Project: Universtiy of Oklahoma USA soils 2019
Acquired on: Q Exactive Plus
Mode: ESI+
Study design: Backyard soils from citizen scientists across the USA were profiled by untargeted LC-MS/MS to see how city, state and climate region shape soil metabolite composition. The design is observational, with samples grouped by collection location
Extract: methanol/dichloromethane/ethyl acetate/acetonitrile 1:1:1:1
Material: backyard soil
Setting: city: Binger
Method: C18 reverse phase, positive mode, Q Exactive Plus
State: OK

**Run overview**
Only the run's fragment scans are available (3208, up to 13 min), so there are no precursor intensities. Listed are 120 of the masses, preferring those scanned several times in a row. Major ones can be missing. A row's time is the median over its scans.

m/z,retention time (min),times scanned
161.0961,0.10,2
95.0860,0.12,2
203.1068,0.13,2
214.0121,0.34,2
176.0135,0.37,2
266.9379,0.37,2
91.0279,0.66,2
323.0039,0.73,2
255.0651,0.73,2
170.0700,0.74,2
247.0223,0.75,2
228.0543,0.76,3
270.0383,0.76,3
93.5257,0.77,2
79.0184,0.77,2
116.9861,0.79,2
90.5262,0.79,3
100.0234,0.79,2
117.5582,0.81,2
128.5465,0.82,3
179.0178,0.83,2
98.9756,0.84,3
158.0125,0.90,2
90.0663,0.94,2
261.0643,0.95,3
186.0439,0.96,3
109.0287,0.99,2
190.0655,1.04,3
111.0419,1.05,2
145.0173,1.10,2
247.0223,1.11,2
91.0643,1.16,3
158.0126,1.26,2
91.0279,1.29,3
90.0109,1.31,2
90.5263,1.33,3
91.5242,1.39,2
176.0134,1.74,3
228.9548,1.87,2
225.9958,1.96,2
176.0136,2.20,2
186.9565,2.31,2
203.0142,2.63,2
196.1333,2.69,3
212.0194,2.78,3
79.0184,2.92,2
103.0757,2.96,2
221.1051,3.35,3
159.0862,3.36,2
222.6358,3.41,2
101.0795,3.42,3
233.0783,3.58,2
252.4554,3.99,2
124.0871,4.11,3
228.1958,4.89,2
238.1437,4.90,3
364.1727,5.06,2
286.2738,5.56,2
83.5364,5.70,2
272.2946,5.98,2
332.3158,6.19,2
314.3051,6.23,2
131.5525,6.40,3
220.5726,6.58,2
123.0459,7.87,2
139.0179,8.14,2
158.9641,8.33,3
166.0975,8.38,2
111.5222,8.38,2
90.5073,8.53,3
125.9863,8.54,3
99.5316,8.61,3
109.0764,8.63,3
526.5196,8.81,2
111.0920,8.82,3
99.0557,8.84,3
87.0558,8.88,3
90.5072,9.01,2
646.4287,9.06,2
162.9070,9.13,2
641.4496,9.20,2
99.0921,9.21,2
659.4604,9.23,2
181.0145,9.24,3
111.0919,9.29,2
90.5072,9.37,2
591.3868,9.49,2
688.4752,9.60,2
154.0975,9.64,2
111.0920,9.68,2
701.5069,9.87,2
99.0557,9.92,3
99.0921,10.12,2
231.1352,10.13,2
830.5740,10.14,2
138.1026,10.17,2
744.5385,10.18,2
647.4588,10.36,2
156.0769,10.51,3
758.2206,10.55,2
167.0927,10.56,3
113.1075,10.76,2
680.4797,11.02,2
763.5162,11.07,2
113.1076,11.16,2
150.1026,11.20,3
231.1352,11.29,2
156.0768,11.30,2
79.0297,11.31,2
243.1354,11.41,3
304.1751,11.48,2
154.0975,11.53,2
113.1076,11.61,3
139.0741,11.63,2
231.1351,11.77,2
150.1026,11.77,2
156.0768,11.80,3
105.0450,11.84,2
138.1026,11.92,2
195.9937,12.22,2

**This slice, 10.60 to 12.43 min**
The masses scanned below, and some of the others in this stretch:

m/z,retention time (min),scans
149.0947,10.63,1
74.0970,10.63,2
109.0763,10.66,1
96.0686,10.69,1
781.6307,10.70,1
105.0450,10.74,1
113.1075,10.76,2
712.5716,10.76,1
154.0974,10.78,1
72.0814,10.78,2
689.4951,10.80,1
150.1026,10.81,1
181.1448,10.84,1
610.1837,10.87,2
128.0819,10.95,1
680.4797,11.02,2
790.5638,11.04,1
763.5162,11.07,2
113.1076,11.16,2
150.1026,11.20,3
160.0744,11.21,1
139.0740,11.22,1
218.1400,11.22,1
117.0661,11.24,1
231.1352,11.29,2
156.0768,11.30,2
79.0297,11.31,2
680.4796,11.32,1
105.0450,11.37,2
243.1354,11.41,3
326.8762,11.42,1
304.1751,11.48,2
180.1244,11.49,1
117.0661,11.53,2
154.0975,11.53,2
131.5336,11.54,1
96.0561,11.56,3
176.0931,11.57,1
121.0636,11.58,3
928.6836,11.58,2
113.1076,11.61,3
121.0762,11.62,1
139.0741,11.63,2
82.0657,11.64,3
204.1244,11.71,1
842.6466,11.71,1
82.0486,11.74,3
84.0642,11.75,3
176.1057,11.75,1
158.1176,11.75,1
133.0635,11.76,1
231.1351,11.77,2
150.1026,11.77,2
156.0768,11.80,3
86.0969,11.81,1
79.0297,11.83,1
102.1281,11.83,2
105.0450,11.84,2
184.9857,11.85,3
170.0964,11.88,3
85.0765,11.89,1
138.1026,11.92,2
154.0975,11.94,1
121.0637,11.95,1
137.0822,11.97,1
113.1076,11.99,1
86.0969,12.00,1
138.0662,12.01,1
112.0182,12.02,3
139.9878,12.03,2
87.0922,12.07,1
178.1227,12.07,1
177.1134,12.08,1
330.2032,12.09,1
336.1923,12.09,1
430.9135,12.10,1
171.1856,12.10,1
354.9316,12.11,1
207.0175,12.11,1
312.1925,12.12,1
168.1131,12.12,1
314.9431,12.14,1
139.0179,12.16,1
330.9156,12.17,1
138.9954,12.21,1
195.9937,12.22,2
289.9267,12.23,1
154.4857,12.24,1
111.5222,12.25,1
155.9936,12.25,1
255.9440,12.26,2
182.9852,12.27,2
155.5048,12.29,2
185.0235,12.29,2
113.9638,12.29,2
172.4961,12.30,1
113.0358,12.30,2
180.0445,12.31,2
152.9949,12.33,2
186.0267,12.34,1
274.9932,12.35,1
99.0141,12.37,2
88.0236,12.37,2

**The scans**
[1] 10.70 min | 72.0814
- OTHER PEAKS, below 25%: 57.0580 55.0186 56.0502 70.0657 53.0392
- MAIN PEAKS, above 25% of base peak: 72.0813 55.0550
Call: Likely formula C4H9N ([M+H]+, ion C4H10N+). Confidence 0.90.
Candidates, with the chance of each: Pyrrolidine, C1CCNC1 as [M+H]+, p=0.24 | 1-amino-2-methylpropan-2-ol, CC(C)(O)CN as [M+H-H2O]+, p=0.05 | something else, p=0.71
Peak formulas, by exact mass: m/z 72.0813 precursor | m/z 56.0502 C3H6N+ | m/z 55.0550 C4H7+

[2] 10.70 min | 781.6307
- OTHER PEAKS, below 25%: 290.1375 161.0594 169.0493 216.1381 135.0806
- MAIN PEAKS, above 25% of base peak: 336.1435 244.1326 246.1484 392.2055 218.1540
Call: Unassigned.

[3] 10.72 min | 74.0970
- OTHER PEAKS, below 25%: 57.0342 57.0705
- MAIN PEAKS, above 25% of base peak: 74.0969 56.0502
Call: Best ion formula, uncertain: C4H12N+.

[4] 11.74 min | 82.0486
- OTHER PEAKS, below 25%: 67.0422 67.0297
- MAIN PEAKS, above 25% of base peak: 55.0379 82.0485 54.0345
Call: Neutral losses: HCN to 55.0379.

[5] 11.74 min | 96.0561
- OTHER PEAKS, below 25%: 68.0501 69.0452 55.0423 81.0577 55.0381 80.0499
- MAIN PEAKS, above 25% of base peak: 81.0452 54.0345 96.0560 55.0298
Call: Best ion formula, uncertain: C4H6N3+.

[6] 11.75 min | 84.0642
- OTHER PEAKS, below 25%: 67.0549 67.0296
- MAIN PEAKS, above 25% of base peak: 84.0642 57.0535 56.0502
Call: Neutral losses: HCN to 57.0535.

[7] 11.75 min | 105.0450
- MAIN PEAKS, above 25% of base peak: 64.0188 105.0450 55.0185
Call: Best ion formula, uncertain: C6H5N2+. This scan alone may not settle the call. Confidence 0.89.
Peak formulas, by exact mass: m/z 105.0450 precursor | m/z 64.0188 C4H2N+

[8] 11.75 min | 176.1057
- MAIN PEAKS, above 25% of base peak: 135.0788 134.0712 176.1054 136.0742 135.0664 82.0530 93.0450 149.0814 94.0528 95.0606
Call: Not annotated.

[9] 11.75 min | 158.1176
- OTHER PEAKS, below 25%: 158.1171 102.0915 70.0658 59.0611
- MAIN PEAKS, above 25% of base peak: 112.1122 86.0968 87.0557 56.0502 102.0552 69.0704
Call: Likely formula C8H15NO2 ([M+H]+, ion C8H16NO2+). Confidence 0.87.
Candidates for C8H15NO2 [M+H]+, with the chance of each: 2-(ethenylamino)-4-methylpentanoic acid, C=CNC(CC(C)C)C(=O)O, p=0.13 | 2-methyl-4-(2-methylpropyl)-1,3-oxazolidin-5-one, CC(C)CC1NC(C)OC1=O, p=0.04 | something else, p=0.83
Peak formulas, by exact mass: m/z 158.1171 precursor | m/z 112.1122 C7H14N+ | m/z 102.0915 C5H12NO+ | m/z 102.0552 C4H8NO2+ | m/z 86.0968 C5H12N+ | m/z 70.0658 C4H8N+ | m/z 69.0704 C5H9+ | m/z 56.0502 C3H6N+

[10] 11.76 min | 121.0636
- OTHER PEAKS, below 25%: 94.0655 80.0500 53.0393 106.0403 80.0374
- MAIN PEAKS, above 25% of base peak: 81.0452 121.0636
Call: By mass alone: 81.0452 C4H5N2+, 80.0500 C5H6N+, 53.0393 C4H5+.

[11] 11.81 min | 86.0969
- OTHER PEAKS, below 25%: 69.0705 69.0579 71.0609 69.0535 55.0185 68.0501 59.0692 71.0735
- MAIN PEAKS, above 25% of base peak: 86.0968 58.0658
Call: Likely formula C5H11N ([M+H]+, ion C5H12N+). Confidence 0.78. Likely class: Organonitrogen compounds.
Peak formulas, by exact mass: m/z 86.0968 precursor | m/z 69.0705 C5H9+ | m/z 58.0658 C3H8N+

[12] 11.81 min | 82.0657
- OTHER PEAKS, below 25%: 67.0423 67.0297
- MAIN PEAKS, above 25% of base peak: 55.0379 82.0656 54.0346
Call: Likely formula C5H7N ([M+H]+, ion C5H8N+).

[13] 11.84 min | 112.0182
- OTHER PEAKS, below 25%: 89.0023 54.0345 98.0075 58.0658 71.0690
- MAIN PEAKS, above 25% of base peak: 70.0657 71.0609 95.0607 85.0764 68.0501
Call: Not annotated.

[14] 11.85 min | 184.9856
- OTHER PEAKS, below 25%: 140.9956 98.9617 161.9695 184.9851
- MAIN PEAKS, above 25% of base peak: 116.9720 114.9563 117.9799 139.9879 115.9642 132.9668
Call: Reads as inorganic or metal-containing ion. Confidence 0.80.

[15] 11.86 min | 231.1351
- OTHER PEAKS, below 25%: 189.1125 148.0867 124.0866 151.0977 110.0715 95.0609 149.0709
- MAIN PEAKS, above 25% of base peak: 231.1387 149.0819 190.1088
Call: Formula candidates: C11H15N6+, score 0.53. Assuming C11H15N6+: peaks explained: 190.1088 C9H12N5+, 189.1125 C10H13N4+, 151.0977 C7H11N4+, 149.0819 C7H9N4+, 148.0867 C8H10N3+, 124.0866 C6H10N3+, 110.0715 C5H8N3+, 95.0609 C5H7N2+.

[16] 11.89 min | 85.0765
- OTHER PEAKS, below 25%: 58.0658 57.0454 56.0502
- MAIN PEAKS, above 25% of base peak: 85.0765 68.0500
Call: Likely formula C4H8N2 ([M+H]+, ion C4H9N2+). Confidence 0.71.
Candidates for C4H8N2 [M+H]+, with the chance of each: 4-aminobutanenitrile, N#CCCCN, p=0.11 | 2-methylpropane-1,3-diimine, CC(C=N)C=N, p=0.04 | something else, p=0.85
Peak formulas, by exact mass: m/z 85.0765 precursor | m/z 68.0500 C4H6N+ | m/z 58.0658 C3H8N+ | m/z 57.0454 C2H5N2+ | m/z 56.0502 C3H6N+

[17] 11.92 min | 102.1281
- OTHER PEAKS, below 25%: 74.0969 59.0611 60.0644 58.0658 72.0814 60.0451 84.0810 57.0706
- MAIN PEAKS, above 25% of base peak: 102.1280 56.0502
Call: The ion is C6H16N+.

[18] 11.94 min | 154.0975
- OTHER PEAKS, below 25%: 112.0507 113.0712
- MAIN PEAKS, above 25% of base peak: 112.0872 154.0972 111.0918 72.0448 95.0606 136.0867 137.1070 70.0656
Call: Likely formula C7H11N3O ([M+H]+, ion C7H12N3O+). Confidence 0.88.
Candidates for C7H11N3O [M+H]+, with the chance of each: N-Acetylhistamine, CC(=O)NCCc1c[nH]cn1, p=0.37 | something else, p=0.63
Peak formulas, by exact mass: m/z 154.0972 precursor | m/z 136.0867 C7H10N3+ | m/z 113.0712 C5H9N2O+ | m/z 112.0872 C5H10N3+ | m/z 112.0507 C4H6N3O+ | m/z 111.0918 C6H11N2+ | m/z 95.0606 C5H7N2+ | m/z 72.0448 C3H6NO+ | m/z 70.0656 C4H8N+

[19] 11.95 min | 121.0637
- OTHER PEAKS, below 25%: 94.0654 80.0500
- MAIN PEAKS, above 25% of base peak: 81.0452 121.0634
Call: By mass alone: 81.0452 C4H5N2+, 80.0500 C5H6N+.

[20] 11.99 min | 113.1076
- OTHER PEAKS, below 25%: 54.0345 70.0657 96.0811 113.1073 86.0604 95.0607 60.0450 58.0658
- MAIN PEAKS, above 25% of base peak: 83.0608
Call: Likely formula C6H12N2 ([M+H]+, ion C6H13N2+). Confidence 0.86.
Peak formulas, by exact mass: m/z 113.1073 precursor | m/z 96.0811 C6H10N+ | m/z 83.0608 C4H7N2+ | m/z 70.0657 C4H8N+ | m/z 58.0658 C3H8N+ | m/z 54.0345 C3H4N+

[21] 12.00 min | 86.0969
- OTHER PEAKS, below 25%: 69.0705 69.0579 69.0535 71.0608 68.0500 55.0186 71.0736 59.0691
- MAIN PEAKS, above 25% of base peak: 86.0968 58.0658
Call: Likely formula C5H11N ([M+H]+, ion C5H12N+). Confidence 0.78.
Peak formulas, by exact mass: m/z 86.0968 precursor | m/z 69.0705 C5H9+ | m/z 58.0658 C3H8N+

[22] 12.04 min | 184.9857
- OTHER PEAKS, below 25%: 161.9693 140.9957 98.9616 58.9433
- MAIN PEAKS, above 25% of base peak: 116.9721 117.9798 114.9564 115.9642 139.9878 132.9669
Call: Reads as inorganic or metal-containing ion. Confidence 0.80.

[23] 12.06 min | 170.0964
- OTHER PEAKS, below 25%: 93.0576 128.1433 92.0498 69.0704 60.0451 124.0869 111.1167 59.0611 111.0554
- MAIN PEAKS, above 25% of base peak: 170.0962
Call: The ion is C12H12N+.

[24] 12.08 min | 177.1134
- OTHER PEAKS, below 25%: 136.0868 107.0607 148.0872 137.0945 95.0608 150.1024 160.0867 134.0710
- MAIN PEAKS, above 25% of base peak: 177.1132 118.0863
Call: The ion is C9H13N4+. Confidence 0.96.
Peak formulas, by exact mass: m/z 177.1132 precursor | m/z 160.0867 C9H10N3+ | m/z 150.1024 C8H12N3+ | m/z 148.0872 C8H10N3+ | m/z 137.0945 C7H11N3+• | m/z 136.0868 C7H10N3+ | m/z 134.0710 C7H8N3+ | m/z 107.0607 C6H7N2+ | m/z 95.0608 C5H7N2+

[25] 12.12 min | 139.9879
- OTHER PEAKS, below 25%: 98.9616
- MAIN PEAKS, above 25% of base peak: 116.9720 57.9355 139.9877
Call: Reads as inorganic or metal-containing ion. Confidence 0.80.

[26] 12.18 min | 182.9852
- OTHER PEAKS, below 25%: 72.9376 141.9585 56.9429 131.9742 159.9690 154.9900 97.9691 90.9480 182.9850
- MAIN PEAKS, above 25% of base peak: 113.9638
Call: Reads as inorganic or metal-containing ion. Confidence 0.80.

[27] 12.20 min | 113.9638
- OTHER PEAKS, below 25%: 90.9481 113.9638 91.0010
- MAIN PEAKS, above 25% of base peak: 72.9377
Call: Probably not a sample metabolite as such: iron adduct ion, FeC2H4NO+. Confidence 0.97.

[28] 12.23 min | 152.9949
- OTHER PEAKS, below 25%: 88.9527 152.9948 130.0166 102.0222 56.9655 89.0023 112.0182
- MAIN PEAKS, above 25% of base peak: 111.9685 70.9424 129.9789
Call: Reads as inorganic or metal-containing ion. Confidence 0.80.

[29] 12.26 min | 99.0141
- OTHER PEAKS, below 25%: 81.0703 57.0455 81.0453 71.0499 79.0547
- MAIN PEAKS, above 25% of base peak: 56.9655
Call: No annotation.

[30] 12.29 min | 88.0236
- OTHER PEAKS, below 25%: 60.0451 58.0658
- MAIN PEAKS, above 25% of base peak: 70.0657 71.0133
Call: No confident match or formula.

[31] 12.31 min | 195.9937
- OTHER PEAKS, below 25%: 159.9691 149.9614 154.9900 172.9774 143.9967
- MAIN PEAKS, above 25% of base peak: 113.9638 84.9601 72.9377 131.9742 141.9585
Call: Reads as inorganic or metal-containing ion. Confidence 0.80.

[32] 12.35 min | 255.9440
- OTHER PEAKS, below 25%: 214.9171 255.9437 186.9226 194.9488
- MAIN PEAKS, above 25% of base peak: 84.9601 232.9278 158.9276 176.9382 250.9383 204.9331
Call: Reads as inorganic or metal-containing ion. Confidence 0.80.

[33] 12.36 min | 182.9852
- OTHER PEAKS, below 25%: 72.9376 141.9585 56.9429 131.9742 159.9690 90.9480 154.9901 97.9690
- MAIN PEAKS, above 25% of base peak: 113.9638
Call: Reads as inorganic or metal-containing ion. Confidence 0.80.

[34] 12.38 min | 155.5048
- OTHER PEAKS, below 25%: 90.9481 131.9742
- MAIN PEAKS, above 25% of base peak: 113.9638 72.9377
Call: Reads as inorganic or metal-containing ion. Confidence 0.80.

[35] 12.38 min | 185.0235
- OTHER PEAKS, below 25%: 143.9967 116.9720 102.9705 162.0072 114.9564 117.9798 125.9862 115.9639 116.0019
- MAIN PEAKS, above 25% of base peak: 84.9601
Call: Probably not a sample metabolite as such: calcium adduct ion, CaC5H9N2O3+. Confidence 0.93.

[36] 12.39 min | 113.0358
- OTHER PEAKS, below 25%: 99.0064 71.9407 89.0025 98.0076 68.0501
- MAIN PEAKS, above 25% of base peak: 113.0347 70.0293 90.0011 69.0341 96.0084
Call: Likely formula C4H4N2O2 ([M+H]+, ion C4H5N2O2+).

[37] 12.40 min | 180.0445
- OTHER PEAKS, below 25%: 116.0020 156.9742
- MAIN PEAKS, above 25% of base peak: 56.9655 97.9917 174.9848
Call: Probably not a sample metabolite as such: calcium adduct ion, CaC6H10N3O+. Confidence 0.59.

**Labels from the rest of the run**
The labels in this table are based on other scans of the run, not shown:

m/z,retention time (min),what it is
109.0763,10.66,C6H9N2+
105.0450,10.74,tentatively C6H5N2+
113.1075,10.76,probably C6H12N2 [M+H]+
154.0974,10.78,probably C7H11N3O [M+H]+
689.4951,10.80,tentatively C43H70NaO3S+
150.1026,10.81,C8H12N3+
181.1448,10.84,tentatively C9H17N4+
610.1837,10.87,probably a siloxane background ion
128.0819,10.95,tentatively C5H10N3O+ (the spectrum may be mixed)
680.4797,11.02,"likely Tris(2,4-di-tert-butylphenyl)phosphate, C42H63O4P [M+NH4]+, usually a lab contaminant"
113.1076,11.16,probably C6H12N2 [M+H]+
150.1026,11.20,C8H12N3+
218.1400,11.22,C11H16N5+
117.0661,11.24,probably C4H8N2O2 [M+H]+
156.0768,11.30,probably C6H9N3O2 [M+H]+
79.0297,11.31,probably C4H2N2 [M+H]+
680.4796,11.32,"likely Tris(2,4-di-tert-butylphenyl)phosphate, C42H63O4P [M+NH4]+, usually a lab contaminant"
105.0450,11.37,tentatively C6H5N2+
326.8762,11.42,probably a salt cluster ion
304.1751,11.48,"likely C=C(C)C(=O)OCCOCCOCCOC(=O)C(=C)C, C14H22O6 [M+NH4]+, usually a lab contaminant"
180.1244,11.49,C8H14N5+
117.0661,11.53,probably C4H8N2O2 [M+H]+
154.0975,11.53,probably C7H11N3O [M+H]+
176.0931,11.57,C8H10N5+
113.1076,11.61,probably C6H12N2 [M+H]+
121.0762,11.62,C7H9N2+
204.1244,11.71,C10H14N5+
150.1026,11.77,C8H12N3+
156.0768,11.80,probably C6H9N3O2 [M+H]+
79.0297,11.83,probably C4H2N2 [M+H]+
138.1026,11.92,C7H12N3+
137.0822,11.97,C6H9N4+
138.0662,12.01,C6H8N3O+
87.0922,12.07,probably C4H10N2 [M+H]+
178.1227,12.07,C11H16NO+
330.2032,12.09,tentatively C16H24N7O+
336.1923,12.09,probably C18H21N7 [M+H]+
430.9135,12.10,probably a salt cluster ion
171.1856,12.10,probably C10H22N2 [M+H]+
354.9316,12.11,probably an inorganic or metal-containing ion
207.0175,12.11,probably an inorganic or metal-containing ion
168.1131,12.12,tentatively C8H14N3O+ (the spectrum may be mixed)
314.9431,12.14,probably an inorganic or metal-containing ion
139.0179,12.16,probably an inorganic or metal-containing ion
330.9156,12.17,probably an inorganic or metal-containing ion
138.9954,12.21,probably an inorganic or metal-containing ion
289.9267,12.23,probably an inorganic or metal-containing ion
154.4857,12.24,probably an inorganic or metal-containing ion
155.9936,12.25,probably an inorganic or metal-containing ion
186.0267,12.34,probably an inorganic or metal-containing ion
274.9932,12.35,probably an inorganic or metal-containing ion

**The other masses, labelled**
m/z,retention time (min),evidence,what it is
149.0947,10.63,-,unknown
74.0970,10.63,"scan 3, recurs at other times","tentatively C4H12N+ (perhaps background, or a peak's tail)"
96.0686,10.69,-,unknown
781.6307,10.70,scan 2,unknown
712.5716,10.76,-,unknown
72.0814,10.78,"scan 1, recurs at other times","probably C4H9N [M+H]+ (perhaps background, or a peak's tail)"
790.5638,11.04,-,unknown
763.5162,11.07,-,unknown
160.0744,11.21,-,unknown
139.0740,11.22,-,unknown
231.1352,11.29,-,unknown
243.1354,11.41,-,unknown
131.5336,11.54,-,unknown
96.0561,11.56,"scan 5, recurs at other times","tentatively C4H6N3+ (perhaps background, or a peak's tail)"
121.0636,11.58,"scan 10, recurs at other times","unknown (perhaps background, or a peak's tail)"
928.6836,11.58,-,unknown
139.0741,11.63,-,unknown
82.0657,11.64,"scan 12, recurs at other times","probably C5H7N [M+H]+ (perhaps background, or a peak's tail)"
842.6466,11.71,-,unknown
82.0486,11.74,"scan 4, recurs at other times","unknown (perhaps background, or a peak's tail)"
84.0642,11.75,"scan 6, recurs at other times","unknown (perhaps background, or a peak's tail)"
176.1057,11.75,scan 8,unknown
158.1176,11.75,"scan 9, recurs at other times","probably C8H15NO2 [M+H]+ (perhaps background, or a peak's tail)"
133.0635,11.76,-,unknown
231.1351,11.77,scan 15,unknown
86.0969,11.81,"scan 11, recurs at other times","probably C5H11N [M+H]+ (perhaps background, or a peak's tail)"
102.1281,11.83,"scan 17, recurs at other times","probably C6H16N+ (perhaps background, or a peak's tail)"
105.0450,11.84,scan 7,tentatively C6H5N2+
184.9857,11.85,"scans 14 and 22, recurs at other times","probably an inorganic or metal-containing ion (perhaps background, or a peak's tail)"
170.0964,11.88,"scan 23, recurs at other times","probably C12H12N+ (perhaps background, or a peak's tail)"
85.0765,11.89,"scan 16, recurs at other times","probably C4H8N2 [M+H]+ (perhaps background, or a peak's tail)"
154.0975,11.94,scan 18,probably C7H11N3O [M+H]+
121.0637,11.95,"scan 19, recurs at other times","unknown (perhaps background, or a peak's tail)"
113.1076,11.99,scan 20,probably C6H12N2 [M+H]+
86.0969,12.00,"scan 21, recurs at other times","probably C5H11N [M+H]+ (perhaps background, or a peak's tail)"
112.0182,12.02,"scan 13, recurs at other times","unknown (perhaps background, or a peak's tail)"
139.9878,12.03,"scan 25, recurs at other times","probably an inorganic or metal-containing ion (perhaps background, or a peak's tail)"
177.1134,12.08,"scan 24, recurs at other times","C9H13N4+ (perhaps background, or a peak's tail)"
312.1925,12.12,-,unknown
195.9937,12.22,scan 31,probably an inorganic or metal-containing ion
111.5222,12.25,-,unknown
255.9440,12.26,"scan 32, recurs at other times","probably an inorganic or metal-containing ion (perhaps background, or a peak's tail)"
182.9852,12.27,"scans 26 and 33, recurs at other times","probably an inorganic or metal-containing ion (perhaps background, or a peak's tail)"
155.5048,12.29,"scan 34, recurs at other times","probably an inorganic or metal-containing ion (perhaps background, or a peak's tail)"
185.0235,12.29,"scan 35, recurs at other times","probably a calcium adduct ion (perhaps background, or a peak's tail)"
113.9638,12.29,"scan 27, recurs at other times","probably an iron adduct ion (perhaps background, or a peak's tail)"
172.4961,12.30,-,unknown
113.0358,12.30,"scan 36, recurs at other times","probably C4H4N2O2 [M+H]+ (perhaps background, or a peak's tail)"
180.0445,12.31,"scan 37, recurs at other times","probably a calcium adduct ion (perhaps background, or a peak's tail)"
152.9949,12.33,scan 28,probably an inorganic or metal-containing ion
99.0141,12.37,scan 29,unknown
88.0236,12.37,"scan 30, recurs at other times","unknown (perhaps background, or a peak's tail)"